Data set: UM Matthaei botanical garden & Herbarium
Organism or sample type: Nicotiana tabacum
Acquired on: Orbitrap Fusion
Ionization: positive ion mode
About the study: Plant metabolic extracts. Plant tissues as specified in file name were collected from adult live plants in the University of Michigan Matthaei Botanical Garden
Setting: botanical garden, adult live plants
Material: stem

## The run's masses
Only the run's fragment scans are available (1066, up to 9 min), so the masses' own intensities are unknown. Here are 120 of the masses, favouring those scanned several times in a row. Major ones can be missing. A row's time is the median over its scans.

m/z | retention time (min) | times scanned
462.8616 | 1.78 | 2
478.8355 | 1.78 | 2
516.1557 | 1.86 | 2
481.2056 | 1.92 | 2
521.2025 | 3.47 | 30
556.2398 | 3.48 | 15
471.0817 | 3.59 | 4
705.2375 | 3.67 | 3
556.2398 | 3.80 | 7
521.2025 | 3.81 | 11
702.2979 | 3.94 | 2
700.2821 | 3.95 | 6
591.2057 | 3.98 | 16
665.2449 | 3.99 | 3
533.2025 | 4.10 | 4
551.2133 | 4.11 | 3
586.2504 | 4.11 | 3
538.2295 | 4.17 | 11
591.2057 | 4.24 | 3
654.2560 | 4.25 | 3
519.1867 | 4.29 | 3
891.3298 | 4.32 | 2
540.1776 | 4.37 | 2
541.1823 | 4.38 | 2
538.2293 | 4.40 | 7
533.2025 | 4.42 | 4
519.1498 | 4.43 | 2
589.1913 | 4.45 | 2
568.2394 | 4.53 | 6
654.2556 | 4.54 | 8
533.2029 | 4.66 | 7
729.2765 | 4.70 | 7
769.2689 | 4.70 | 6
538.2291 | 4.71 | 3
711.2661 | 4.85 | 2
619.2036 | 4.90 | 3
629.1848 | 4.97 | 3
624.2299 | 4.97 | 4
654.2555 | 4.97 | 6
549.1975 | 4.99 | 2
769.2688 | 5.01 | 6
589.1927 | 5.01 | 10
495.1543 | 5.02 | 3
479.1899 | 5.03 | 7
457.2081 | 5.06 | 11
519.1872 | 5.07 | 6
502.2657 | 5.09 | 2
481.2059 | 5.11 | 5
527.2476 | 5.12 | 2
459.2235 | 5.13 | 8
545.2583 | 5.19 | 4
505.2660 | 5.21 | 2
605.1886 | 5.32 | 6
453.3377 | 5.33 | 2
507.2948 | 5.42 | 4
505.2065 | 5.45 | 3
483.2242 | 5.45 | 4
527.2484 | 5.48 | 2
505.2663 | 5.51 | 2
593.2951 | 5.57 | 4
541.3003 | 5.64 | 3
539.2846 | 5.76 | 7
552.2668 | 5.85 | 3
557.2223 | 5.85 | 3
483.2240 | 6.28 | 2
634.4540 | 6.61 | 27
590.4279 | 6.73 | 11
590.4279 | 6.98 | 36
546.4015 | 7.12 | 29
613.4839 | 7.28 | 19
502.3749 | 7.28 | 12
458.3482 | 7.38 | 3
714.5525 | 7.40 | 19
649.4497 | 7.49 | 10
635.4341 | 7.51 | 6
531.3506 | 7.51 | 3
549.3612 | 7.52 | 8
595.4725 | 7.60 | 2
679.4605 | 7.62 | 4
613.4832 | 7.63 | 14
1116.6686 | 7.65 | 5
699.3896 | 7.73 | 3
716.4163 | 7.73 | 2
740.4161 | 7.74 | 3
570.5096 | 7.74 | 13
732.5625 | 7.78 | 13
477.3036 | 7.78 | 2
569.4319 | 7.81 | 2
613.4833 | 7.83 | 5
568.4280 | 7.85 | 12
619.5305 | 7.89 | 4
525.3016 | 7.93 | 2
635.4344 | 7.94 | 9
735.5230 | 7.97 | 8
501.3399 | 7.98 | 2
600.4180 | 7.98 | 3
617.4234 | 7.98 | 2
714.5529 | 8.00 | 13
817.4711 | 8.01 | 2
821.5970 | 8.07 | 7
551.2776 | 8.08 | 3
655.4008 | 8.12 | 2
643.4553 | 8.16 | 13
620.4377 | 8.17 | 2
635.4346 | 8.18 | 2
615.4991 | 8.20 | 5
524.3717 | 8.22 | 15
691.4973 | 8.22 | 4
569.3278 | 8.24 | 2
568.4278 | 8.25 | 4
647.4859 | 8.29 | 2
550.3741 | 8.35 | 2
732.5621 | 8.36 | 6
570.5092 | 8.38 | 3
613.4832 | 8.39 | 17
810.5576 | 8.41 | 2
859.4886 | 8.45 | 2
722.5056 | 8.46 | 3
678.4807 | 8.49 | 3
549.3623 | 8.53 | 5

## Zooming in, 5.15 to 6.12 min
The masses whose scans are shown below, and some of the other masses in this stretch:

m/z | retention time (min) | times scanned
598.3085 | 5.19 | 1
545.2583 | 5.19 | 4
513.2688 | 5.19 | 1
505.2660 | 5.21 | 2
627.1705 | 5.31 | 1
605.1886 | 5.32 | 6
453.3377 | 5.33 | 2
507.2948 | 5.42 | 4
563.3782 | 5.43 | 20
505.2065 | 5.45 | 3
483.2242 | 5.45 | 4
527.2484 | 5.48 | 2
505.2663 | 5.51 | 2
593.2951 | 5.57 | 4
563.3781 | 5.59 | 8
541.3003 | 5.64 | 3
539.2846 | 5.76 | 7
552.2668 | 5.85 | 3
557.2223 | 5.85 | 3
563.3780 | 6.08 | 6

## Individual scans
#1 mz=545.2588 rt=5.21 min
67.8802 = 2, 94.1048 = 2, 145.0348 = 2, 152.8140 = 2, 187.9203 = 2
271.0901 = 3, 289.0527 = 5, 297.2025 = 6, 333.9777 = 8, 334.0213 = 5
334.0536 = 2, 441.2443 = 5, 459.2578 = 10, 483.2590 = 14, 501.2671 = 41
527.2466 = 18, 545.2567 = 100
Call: Best ion formula, uncertain: C24H42NaO12+. This ion alone may not settle the call.
Peak formulas, by exact mass:
m/z 545.2567 C24H42NaO12+ precursor
m/z 527.2466 C24H40NaO11+ loss of H2O
m/z 501.2671 C23H42NaO10+ loss of CO2
m/z 483.2590 C23H40NaO9+ loss of CH2O3
m/z 459.2578 C21H40NaO9+ loss of C3H2O3
m/z 289.0527 C9H14NaO9+

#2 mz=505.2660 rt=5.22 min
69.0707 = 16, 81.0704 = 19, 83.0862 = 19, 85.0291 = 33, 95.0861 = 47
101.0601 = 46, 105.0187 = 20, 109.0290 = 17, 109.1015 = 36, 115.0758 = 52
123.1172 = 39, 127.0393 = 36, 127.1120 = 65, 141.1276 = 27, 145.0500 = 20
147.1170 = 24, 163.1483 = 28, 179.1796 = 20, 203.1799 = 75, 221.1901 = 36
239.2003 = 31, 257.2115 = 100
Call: Fragments with one fitting formula: 163.1483 C12H19+, 147.1170 C11H15+, 141.1276 C9H17O+, 127.1120 C8H15O+, 127.0393 C6H7O3+, 123.1172 C9H15+, 115.0758 C6H11O2+, 109.1015 C8H13+, 109.0290 C6H5O2+, 105.0187 C3H5O4+, 101.0601 C5H9O2+, 95.0861 C7H11+, 85.0291 C4H5O2+, 83.0862 C6H11+, 81.0704 C6H9+, 69.0707 C5H9+. Ranked ion formulas (unconfirmed): C24H41O11+ 0.41. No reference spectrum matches.

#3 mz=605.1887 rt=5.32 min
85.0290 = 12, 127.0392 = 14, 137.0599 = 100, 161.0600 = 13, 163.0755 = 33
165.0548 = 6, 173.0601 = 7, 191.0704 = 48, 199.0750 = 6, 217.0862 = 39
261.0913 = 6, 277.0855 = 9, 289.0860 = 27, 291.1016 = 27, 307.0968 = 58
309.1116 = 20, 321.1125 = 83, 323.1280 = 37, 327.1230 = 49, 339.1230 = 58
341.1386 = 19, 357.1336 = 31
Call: Likely formula C29H32O14 ([M+H]+, ion C29H33O14+).
Peak formulas, by exact mass:
m/z 357.1336 C20H21O6+
m/z 341.1386 C20H21O5+
m/z 339.1230 C20H19O5+
m/z 327.1230 C19H19O5+
m/z 323.1280 C20H19O4+
m/z 321.1125 C20H17O4+
m/z 309.1116 C19H17O4+
m/z 307.0968 C19H15O4+
m/z 291.1016 C19H15O3+
m/z 289.0860 C19H13O3+
m/z 277.0855 C18H13O3+
m/z 261.0913 C18H13O2+
m/z 217.0862 C13H13O3+
m/z 199.0750 C13H11O2+
m/z 191.0704 C11H11O3+
m/z 173.0601 C11H9O2+
m/z 165.0548 C9H9O3+
m/z 163.0755 C10H11O2+
m/z 161.0600 C10H9O2+
m/z 137.0599 C8H9O2+
m/z 127.0392 C6H7O3+
m/z 85.0290 C4H5O2+

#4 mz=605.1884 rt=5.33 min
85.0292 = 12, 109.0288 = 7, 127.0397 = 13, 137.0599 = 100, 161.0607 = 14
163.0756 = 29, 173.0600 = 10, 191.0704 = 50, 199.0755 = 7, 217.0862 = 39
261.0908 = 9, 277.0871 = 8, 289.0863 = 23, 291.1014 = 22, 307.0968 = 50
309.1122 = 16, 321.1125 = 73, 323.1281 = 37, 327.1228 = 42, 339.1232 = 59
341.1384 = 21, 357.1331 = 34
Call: Likely formula C29H32O14 ([M+H]+, ion C29H33O14+).
Peak formulas, by exact mass:
m/z 357.1331 C20H21O6+
m/z 341.1384 C20H21O5+
m/z 339.1232 C20H19O5+
m/z 327.1228 C19H19O5+
m/z 323.1281 C20H19O4+
m/z 321.1125 C20H17O4+
m/z 309.1122 C19H17O4+
m/z 307.0968 C19H15O4+
m/z 291.1014 C19H15O3+
m/z 289.0863 C19H13O3+
m/z 277.0871 C18H13O3+
m/z 261.0908 C18H13O2+
m/z 217.0862 C13H13O3+
m/z 199.0755 C13H11O2+
m/z 191.0704 C11H11O3+
m/z 173.0600 C11H9O2+
m/z 163.0756 C10H11O2+
m/z 161.0607 C10H9O2+
m/z 137.0599 C8H9O2+
m/z 127.0397 C6H7O3+
m/z 109.0288 C6H5O2+
m/z 85.0292 C4H5O2+

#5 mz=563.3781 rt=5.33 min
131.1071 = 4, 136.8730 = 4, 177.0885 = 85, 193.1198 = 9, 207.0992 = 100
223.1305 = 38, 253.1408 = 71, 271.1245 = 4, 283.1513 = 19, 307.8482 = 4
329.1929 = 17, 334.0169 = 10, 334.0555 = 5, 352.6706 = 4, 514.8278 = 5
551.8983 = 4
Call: Ranked ion formulas (unconfirmed): C27H56NaO10+ 0.27. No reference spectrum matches.

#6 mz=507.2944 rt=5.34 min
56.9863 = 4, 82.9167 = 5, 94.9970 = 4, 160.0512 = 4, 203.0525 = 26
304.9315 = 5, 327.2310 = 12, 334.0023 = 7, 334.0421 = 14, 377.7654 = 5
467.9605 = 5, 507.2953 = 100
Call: Likely formula C26H44O8 ([M+Na]+, ion C26H44NaO8+). Likely class: Prenol lipids. This scan alone may not settle the call.
Peak formulas, by exact mass:
m/z 507.2953 C26H44NaO8+ precursor
m/z 327.2310 C20H32NaO2+ loss of C6H12O6
m/z 203.0525 C6H12NaO6+
m/z 160.0512 C10H8O2+•

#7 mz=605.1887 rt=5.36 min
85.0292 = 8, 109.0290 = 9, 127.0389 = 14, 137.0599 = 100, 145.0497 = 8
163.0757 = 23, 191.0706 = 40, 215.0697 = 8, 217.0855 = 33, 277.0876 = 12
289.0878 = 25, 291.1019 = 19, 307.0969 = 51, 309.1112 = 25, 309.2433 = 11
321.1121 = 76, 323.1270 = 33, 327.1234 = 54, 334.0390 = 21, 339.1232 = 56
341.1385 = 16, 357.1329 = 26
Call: Likely formula C29H32O14 ([M+H]+, ion C29H33O14+).
Peak formulas, by exact mass:
m/z 357.1329 C20H21O6+
m/z 341.1385 C20H21O5+
m/z 339.1232 C20H19O5+
m/z 327.1234 C19H19O5+
m/z 323.1270 C20H19O4+
m/z 321.1121 C20H17O4+
m/z 309.1112 C19H17O4+
m/z 307.0969 C19H15O4+
m/z 291.1019 C19H15O3+
m/z 289.0878 C19H13O3+
m/z 277.0876 C18H13O3+
m/z 217.0855 C13H13O3+
m/z 215.0697 C13H11O3+
m/z 191.0706 C11H11O3+
m/z 163.0757 C10H11O2+
m/z 145.0497 C6H9O4+
m/z 137.0599 C8H9O2+
m/z 127.0389 C6H7O3+
m/z 109.0290 C6H5O2+
m/z 85.0292 C4H5O2+

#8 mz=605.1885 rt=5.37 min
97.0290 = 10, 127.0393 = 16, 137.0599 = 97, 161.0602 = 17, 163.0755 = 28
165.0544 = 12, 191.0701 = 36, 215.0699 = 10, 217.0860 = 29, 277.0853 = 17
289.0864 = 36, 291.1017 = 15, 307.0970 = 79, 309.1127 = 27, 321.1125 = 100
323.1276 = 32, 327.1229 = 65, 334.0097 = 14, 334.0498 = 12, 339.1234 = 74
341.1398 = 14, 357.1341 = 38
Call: Likely formula C29H32O14 ([M+H]+, ion C29H33O14+).
Peak formulas, by exact mass:
m/z 357.1341 C20H21O6+
m/z 341.1398 C20H21O5+
m/z 339.1234 C20H19O5+
m/z 327.1229 C19H19O5+
m/z 323.1276 C20H19O4+
m/z 321.1125 C20H17O4+
m/z 309.1127 C19H17O4+
m/z 307.0970 C19H15O4+
m/z 291.1017 C19H15O3+
m/z 289.0864 C19H13O3+
m/z 277.0853 C18H13O3+
m/z 217.0860 C13H13O3+
m/z 215.0699 C13H11O3+
m/z 191.0701 C11H11O3+
m/z 165.0544 C9H9O3+
m/z 163.0755 C10H11O2+
m/z 161.0602 C10H9O2+
m/z 137.0599 C8H9O2+
m/z 127.0393 C6H7O3+
m/z 97.0290 C5H5O2+

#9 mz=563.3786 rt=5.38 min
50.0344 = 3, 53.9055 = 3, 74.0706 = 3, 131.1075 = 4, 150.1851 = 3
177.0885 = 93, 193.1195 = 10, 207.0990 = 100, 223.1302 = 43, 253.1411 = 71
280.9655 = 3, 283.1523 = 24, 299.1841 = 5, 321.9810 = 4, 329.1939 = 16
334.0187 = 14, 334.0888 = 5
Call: Ranked ion formulas (unconfirmed): C27H56NaO10+ 0.18. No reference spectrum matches.

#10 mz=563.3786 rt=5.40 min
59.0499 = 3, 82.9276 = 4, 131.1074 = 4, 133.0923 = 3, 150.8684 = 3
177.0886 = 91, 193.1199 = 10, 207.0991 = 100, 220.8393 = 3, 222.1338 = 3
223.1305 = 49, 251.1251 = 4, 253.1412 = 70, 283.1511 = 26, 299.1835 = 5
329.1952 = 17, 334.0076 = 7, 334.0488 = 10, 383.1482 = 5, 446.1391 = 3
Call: Ranked ion formulas (unconfirmed): C27H56NaO10+ 0.11. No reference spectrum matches.

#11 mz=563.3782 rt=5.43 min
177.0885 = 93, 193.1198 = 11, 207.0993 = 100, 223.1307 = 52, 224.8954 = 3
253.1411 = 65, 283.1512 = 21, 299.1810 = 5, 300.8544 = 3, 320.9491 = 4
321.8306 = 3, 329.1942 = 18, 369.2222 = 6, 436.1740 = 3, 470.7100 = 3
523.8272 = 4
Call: Ranked ion formulas (unconfirmed): C27H56NaO10+ 0.26. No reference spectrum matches.

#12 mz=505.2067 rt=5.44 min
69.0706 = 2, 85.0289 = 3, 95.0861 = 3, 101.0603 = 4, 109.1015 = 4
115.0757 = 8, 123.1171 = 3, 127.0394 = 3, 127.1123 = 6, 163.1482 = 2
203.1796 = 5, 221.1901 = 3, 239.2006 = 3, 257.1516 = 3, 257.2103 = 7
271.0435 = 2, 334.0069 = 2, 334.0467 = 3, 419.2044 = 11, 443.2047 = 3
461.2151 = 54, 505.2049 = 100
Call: Likely formula C24H34O10 ([M+Na]+, ion C24H34NaO10+). Likely class: Prenol lipids. This scan alone may not settle the call.
Peak formulas, by exact mass:
m/z 505.2049 C24H34NaO10+ precursor
m/z 461.2151 C23H34NaO8+ loss of CO2
m/z 443.2047 C23H32NaO7+ loss of CH2O3
m/z 419.2044 C21H32NaO7+ loss of C3H2O3
m/z 257.2103 C15H29O3+
m/z 257.1516 C15H22NaO2+
m/z 239.2006 C15H27O2+
m/z 221.1901 C15H25O+
m/z 203.1796 C15H23+
m/z 127.1123 C8H15O+
m/z 127.0394 C6H7O3+
m/z 123.1171 C9H15+
m/z 115.0757 C6H11O2+
m/z 109.1015 C8H13+
m/z 101.0603 C5H9O2+
m/z 95.0861 C7H11+
m/z 85.0289 C4H5O2+

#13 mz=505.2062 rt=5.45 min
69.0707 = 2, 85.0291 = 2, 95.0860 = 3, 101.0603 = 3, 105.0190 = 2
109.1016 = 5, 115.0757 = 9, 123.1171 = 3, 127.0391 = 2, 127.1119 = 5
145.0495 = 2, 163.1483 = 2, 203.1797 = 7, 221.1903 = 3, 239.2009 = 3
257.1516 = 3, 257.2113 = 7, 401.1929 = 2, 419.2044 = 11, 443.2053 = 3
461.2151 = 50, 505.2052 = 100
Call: Likely formula C24H34O10 ([M+Na]+, ion C24H34NaO10+). Likely class: Prenol lipids. This scan alone may not settle the call.
Peak formulas, by exact mass:
m/z 505.2052 C24H34NaO10+ precursor
m/z 461.2151 C23H34NaO8+ loss of CO2
m/z 443.2053 C23H32NaO7+ loss of CH2O3
m/z 419.2044 C21H32NaO7+ loss of C3H2O3
m/z 257.2113 C15H29O3+
m/z 257.1516 C15H22NaO2+
m/z 239.2009 C15H27O2+
m/z 221.1903 C15H25O+
m/z 203.1797 C15H23+
m/z 145.0495 C6H9O4+
m/z 127.1119 C8H15O+
m/z 127.0391 C6H7O3+
m/z 123.1171 C9H15+
m/z 115.0757 C6H11O2+
m/z 109.1016 C8H13+
m/z 105.0190 C3H5O4+
m/z 101.0603 C5H9O2+
m/z 95.0860 C7H11+
m/z 85.0291 C4H5O2+

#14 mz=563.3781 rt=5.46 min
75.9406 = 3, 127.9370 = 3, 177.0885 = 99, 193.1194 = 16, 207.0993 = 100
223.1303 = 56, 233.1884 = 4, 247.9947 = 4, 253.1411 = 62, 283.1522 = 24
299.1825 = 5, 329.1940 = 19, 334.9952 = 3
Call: Ranked ion formulas (unconfirmed): C27H56NaO10+ 0.21. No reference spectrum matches.

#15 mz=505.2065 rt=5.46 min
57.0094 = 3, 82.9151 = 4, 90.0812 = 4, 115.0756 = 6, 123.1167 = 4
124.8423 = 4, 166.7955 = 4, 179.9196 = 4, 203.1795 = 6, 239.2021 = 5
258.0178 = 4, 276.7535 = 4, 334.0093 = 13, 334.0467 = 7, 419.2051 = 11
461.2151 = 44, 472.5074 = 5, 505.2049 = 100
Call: Likely formula C24H34O10 ([M+Na]+, ion C24H34NaO10+). Likely class: Prenol lipids. This scan alone may not settle the call.
Peak formulas, by exact mass:
m/z 505.2049 C24H34NaO10+ precursor
m/z 461.2151 C23H34NaO8+ loss of CO2
m/z 419.2051 C21H32NaO7+ loss of C3H2O3
m/z 239.2021 C15H27O2+
m/z 203.1795 C15H23+
m/z 123.1167 C9H15+
m/z 115.0756 C6H11O2+

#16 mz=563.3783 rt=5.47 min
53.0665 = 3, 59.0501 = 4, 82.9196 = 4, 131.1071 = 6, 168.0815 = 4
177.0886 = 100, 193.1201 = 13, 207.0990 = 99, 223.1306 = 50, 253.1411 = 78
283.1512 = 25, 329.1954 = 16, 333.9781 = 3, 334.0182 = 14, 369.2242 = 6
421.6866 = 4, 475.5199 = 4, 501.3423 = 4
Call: Fragments with one fitting formula: 131.1071 C7H15O2+. Ranked ion formulas (unconfirmed): C27H56NaO10+ 0.09. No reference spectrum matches.

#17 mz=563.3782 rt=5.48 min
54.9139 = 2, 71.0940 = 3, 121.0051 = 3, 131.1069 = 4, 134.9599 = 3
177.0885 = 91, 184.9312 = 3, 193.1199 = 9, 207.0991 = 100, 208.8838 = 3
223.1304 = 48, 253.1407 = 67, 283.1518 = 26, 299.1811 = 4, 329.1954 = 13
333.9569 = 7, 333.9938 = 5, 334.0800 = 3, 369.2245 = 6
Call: Ranked ion formulas (unconfirmed): C27H56NaO10+ 0.25. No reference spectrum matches.

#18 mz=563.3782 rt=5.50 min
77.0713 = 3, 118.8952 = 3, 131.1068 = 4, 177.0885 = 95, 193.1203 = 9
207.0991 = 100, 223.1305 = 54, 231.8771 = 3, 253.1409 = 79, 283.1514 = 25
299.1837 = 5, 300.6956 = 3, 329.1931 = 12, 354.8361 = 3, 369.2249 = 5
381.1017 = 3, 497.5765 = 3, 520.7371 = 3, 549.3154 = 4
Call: Ranked ion formulas (unconfirmed): C27H56NaO10+ 0.10. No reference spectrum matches.

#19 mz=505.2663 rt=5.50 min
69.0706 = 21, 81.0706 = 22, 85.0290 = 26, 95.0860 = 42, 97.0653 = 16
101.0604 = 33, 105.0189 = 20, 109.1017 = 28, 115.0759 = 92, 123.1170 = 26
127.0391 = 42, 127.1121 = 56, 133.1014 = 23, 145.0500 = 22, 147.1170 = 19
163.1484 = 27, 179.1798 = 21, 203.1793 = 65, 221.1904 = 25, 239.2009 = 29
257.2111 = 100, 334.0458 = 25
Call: Fragments with one fitting formula: 163.1484 C12H19+, 147.1170 C11H15+, 133.1014 C10H13+, 127.1121 C8H15O+, 123.1170 C9H15+, 115.0759 C6H11O2+, 109.1017 C8H13+, 105.0189 C3H5O4+, 101.0604 C5H9O2+, 97.0653 C6H9O+, 95.0860 C7H11+, 85.0290 C4H5O2+, 81.0706 C6H9+, 69.0706 C5H9+. Ranked ion formulas (unconfirmed): C24H41O11+ 0.28. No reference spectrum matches.

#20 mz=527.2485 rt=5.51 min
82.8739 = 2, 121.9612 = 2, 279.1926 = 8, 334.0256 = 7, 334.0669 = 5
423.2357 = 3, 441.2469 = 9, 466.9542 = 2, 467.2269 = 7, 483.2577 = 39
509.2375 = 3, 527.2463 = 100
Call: Best ion formula, uncertain: C24H40NaO11+. This scan alone may not settle the call.
Peak formulas, by exact mass:
m/z 527.2463 C24H40NaO11+ precursor
m/z 509.2375 C24H38NaO10+ loss of H2O
m/z 483.2577 C23H40NaO9+ loss of CO2
m/z 467.2269 C22H36NaO9+ loss of C2H4O2
m/z 441.2469 C21H38NaO8+ loss of C3H2O3
m/z 423.2357 C21H36NaO7+ loss of C3H4O4
m/z 279.1926 C15H28NaO3+

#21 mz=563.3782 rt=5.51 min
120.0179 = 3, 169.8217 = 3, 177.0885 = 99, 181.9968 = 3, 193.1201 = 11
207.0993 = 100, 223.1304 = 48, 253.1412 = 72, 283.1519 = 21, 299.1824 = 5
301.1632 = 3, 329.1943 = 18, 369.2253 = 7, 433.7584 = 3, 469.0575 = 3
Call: Ranked ion formulas (unconfirmed): C27H56NaO10+ 0.10. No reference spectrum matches.

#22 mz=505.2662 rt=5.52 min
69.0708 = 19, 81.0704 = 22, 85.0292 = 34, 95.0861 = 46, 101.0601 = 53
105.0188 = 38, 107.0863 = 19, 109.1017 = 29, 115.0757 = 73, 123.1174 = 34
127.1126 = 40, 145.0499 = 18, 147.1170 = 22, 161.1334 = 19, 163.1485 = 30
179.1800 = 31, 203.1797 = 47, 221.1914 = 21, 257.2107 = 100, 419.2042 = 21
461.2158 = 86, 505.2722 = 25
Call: Best ion formula, uncertain: C24H41O11+. This scan alone may not settle the call.
Peak formulas, by exact mass:
m/z 257.2107 C15H29O3+
m/z 221.1914 C15H25O+
m/z 203.1797 C15H23+
m/z 179.1800 C13H23+
m/z 163.1485 C12H19+
m/z 161.1334 C12H17+
m/z 147.1170 C11H15+
m/z 145.0499 C6H9O4+
m/z 127.1126 C8H15O+
m/z 123.1174 C9H15+
m/z 115.0757 C6H11O2+
m/z 109.1017 C8H13+
m/z 107.0863 C8H11+
m/z 105.0188 C3H5O4+
m/z 101.0601 C5H9O2+
m/z 95.0861 C7H11+
m/z 85.0292 C4H5O2+
m/z 81.0704 C6H9+
m/z 69.0708 C5H9+

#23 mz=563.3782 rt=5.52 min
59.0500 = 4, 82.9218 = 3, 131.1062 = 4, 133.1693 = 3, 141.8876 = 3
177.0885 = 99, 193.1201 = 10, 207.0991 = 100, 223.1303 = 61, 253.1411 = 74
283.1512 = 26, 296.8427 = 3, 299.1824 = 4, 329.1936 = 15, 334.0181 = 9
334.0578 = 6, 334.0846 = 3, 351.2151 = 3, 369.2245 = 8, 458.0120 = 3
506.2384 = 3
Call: Ranked ion formulas (unconfirmed): C27H56NaO10+ 0.08. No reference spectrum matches.

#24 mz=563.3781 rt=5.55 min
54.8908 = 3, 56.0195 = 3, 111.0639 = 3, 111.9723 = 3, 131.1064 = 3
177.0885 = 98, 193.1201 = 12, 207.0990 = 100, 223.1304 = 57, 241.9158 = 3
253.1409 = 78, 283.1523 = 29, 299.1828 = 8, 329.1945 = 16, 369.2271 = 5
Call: Ranked ion formulas (unconfirmed): C27H56NaO10+ 0.13. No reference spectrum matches.

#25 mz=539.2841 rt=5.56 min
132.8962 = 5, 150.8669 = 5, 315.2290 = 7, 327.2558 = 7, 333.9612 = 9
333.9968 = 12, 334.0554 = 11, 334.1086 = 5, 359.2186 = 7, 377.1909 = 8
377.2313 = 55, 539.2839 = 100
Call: Best ion formula, uncertain: C26H44NaO10+. This scan alone may not settle the call.
Peak formulas, by exact mass:
m/z 539.2839 C26H44NaO10+ precursor
m/z 377.2313 C20H34NaO5+ loss of C6H10O5
m/z 359.2186 C20H32NaO4+ loss of C6H12O6
m/z 315.2290 C19H32NaO2+

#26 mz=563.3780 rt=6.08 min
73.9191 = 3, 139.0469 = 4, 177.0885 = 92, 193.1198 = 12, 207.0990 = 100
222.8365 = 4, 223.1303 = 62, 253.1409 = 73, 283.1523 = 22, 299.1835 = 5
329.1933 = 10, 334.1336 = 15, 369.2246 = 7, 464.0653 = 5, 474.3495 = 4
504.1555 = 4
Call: No confident formula. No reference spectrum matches.

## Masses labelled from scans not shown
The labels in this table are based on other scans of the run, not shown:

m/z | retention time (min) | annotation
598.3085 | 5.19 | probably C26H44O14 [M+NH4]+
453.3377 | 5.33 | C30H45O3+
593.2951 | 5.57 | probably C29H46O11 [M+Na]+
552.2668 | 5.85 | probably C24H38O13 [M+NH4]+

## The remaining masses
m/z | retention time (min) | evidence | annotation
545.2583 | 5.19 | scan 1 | tentatively C24H42NaO12+
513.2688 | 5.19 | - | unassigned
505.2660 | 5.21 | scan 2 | unassigned
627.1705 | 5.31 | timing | probably [M+Na]+ of the molecule that gives 605.1886 (C29H32O14)
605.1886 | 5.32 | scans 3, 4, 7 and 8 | probably C29H32O14 [M+H]+
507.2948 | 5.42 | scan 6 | probably C26H44O8 [M+Na]+
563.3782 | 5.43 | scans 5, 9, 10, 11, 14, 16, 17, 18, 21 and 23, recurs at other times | unassigned (perhaps background, or a peak's tail)
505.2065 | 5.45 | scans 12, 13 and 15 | probably C24H34O10 [M+Na]+
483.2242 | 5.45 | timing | probably [M+H]+ of the molecule that gives 505.2065 (C24H34O10)
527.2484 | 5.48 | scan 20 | tentatively C24H40NaO11+
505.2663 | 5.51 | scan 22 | tentatively C24H41O11+
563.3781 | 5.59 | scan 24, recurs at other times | unassigned (perhaps background, or a peak's tail)
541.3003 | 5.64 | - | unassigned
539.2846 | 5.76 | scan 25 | tentatively C26H44NaO10+
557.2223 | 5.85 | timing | probably [M+Na]+ of the molecule that gives 552.2668 (C24H38O13)
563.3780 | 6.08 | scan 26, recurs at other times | unassigned (perhaps background, or a peak's tail)

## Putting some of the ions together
- At 5.32 min, 2 masses probably come from one molecule, C29H32O14: 605.1886 [M+H]+ and 627.1705 [M+Na]+.
- At 5.45 min, 2 masses probably come from one molecule, C24H34O10: 505.2065 [M+Na]+ and 483.2242 [M+H]+.
- At 5.85 min, 2 masses probably come from one molecule, C24H38O13: 552.2668 [M+NH4]+ and 557.2223 [M+Na]+.